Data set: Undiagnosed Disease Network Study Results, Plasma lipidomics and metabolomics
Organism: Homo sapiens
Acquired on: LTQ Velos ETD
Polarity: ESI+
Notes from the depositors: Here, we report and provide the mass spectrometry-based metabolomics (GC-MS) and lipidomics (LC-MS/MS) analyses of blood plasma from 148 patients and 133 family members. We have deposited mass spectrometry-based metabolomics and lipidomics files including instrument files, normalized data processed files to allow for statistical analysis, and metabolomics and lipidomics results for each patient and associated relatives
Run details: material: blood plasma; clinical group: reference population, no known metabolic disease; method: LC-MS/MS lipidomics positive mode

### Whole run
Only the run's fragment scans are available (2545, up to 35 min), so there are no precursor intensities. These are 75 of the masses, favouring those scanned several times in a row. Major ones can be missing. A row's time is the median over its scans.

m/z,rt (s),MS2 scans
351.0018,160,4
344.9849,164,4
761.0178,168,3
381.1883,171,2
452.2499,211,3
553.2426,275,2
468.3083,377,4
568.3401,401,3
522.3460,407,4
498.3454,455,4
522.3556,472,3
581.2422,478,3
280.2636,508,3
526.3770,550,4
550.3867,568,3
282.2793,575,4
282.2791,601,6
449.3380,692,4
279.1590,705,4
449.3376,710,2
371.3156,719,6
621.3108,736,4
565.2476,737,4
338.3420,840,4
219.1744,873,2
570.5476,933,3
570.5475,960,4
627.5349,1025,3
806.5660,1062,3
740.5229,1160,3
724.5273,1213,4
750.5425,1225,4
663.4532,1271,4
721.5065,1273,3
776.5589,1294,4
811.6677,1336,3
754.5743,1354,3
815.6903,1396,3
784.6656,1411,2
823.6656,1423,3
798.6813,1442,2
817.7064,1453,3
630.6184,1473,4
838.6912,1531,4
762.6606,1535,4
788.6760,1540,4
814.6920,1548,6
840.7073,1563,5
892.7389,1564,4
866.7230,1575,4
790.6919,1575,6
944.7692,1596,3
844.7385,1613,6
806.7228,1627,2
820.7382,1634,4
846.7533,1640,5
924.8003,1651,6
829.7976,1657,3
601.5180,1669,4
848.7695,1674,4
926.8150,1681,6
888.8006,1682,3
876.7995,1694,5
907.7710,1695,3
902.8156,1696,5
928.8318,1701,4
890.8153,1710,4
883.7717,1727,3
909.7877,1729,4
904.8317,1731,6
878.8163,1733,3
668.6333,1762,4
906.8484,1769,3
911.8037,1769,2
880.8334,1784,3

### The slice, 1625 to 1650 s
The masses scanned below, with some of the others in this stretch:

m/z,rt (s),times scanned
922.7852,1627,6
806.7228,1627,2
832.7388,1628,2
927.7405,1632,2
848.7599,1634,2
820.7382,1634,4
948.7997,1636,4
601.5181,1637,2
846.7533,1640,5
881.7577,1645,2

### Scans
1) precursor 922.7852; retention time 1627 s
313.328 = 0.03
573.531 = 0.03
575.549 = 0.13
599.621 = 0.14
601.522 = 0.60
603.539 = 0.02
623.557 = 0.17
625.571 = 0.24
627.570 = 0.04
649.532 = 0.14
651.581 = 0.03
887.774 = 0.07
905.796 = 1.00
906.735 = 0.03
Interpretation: The ion is C59H104NO6+.

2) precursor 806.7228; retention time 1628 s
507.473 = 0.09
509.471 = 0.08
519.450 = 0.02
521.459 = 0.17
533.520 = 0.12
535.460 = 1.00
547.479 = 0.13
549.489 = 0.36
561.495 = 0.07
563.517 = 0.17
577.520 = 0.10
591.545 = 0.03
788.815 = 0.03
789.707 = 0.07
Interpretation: The ion is C50H96NO6+. Likely class: Glycerolipids.
Peaks:
521.459: C33H61O4+
535.460: C33H61NO4+•
549.489: C35H65O4+
577.520: C37H69O4+

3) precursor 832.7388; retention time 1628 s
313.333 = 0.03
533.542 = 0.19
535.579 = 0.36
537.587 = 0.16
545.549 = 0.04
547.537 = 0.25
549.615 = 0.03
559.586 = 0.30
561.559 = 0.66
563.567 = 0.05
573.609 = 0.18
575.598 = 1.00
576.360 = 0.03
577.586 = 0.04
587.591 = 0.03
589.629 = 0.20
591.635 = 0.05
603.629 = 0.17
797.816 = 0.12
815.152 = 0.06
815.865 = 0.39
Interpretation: Ion formula probably C52H98NO6+. Likely class: Glycerolipids.
Peaks:
561.559: C38H73O2+
589.629: C41H81O+

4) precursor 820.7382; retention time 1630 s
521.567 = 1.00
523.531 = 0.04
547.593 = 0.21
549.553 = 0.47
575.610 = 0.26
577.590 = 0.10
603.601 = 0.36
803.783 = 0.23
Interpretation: Ion formula probably C51H98NO6+.

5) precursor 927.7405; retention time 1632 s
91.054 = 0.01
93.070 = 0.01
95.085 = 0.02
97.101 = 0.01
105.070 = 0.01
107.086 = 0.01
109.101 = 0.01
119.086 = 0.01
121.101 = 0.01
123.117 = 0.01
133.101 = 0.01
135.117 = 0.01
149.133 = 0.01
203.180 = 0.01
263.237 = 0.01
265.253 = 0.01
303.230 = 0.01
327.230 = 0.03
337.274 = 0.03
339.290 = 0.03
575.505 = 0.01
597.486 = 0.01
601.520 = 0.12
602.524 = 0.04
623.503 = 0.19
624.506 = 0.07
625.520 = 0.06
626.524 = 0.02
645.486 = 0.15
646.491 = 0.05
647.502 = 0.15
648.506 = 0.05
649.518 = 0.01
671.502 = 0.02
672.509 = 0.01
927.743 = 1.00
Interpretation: Ion formula probably C59H100NaO6+.
Peaks:
91.054: C7H7+
93.070: C7H9+
95.085: C7H11+
109.101: C8H13+
119.086: C9H11+
121.101: C9H13+
123.117: C9H15+
133.101: C10H13+
135.117: C10H15+
203.180: C15H23+
263.237: C18H31O+
265.253: C18H33O+
327.230: C20H32NaO2+
337.274: C21H37O3+
339.290: C21H39O3+
575.505: C37H67O4+
601.520: C39H69O4+
671.502: C43H68NaO4+
927.743: precursor

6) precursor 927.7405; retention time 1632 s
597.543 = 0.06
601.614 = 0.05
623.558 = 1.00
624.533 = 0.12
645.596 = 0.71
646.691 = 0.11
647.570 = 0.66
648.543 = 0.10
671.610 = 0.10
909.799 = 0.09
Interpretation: Likely formula C59H100O6 ([M+Na]+, ion C59H100NaO6+). Likely class: Glycerolipids. A better scan would help confirm this.
Peaks:
597.543: C37H73O5+

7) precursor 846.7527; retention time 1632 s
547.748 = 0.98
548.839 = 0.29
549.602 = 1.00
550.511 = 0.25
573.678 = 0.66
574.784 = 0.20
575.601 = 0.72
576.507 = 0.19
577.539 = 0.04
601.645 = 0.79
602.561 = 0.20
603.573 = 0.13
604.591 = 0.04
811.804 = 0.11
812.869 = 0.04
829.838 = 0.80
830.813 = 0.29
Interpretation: The ion is C53H100NO6+. A better scan would help confirm this.

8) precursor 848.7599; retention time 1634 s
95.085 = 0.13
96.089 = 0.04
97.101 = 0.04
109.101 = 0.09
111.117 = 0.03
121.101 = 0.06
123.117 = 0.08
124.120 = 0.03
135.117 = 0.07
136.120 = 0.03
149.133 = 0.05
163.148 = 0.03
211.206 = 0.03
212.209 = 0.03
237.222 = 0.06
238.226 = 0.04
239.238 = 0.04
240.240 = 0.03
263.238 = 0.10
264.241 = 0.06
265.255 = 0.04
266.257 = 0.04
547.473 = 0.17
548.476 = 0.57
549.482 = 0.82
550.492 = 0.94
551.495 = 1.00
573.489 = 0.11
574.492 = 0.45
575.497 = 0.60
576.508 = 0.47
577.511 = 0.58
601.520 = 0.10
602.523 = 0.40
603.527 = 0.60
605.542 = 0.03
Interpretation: Ion formula probably C53H100NO6+. The selected precursor is its M+2 isotope peak.

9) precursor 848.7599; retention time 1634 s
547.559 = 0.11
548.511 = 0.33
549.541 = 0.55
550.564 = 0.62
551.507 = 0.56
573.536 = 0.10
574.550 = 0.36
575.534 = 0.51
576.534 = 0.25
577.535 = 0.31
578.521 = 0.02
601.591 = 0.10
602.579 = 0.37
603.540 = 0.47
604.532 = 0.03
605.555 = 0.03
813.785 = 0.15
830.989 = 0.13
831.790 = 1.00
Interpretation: Ion formula probably C53H100NO6+. The selected precursor is its M+2 isotope peak.

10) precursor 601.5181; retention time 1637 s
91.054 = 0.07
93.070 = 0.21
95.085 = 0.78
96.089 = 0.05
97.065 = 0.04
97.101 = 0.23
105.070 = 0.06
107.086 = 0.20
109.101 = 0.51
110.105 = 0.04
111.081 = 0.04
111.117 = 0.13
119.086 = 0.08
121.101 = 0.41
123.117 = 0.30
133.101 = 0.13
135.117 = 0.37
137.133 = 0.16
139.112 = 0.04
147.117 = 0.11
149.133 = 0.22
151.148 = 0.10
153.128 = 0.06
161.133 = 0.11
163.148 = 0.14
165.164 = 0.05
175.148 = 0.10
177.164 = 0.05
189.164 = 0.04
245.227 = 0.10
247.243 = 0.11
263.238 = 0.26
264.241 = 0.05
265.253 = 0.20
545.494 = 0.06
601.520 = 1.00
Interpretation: Ion formula probably C39H69O4+.
Peaks:
91.054: C7H7+
93.070: C7H9+
95.085: C7H11+
97.065: C6H9O+
97.101: C7H13+
105.070: C8H9+
107.086: C8H11+
109.101: C8H13+
111.081: C7H11O+
111.117: C8H15+
119.086: C9H11+
121.101: C9H13+
123.117: C9H15+
133.101: C10H13+
135.117: C10H15+
137.133: C10H17+
139.112: C9H15O+
147.117: C11H15+
149.133: C11H17+
151.148: C11H19+
153.128: C10H17O+
161.133: C12H17+
163.148: C12H19+
165.164: C12H21+
175.148: C13H19+
177.164: C13H21+
189.164: C14H21+
245.227: C18H29+
247.243: C18H31+
263.238: C18H31O+
265.253: C18H33O+
545.494: C36H65O3+
601.520: precursor

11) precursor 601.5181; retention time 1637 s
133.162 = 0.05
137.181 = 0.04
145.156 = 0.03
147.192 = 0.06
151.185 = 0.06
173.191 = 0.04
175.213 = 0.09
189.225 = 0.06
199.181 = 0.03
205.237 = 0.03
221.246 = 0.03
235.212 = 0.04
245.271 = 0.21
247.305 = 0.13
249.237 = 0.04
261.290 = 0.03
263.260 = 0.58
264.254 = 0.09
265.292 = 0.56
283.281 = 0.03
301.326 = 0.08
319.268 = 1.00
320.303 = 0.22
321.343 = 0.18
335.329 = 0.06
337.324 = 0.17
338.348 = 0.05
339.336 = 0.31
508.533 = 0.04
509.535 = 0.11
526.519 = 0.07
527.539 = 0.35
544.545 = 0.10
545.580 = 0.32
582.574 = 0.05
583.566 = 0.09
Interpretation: Ion formula probably C39H69O4+. A better scan would help confirm this.

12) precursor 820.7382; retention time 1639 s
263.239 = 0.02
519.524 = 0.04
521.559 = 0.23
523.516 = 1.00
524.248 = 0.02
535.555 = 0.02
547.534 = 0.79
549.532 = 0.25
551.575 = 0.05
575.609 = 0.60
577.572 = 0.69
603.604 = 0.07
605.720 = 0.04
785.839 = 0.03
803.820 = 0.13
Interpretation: Ion formula probably C51H98NO6+. A better scan would help confirm this.

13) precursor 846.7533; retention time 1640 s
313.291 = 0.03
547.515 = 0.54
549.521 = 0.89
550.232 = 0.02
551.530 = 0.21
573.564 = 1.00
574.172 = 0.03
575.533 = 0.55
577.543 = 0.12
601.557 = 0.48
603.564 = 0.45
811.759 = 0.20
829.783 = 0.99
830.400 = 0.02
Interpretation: Ion formula probably C53H100NO6+.

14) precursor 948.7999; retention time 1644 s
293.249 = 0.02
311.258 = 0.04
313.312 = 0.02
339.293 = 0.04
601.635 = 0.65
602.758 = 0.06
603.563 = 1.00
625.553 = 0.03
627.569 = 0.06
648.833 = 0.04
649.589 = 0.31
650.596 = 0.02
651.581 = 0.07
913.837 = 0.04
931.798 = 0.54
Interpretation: Ion formula probably C61H106NO6+.

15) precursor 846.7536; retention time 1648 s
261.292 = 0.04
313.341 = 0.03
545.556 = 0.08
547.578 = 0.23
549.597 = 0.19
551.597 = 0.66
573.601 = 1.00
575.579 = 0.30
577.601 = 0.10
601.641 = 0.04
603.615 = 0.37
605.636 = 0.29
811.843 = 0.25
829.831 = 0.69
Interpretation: Ion formula probably C53H100NO6+.

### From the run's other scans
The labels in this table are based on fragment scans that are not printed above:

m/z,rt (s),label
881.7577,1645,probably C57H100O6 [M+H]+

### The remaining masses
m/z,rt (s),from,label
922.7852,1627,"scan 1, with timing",probably [M+NH4]+ of the molecule that gives 927.7405 (C59H100O6)
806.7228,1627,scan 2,C50H96NO6+
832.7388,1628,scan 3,tentatively C52H98NO6+
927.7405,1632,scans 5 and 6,probably C59H100O6 [M+Na]+
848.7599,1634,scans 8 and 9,perhaps an isotope peak of C53H100NO6+
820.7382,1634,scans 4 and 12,tentatively C51H98NO6+
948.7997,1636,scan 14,tentatively C61H106NO6+
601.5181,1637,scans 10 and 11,tentatively C39H69O4+
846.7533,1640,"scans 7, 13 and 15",probably C53H100NO6+

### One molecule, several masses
- At 1632 s, 2 masses probably come from one molecule, C59H100O6: 927.7405 [M+Na]+ and 922.7852 [M+NH4]+.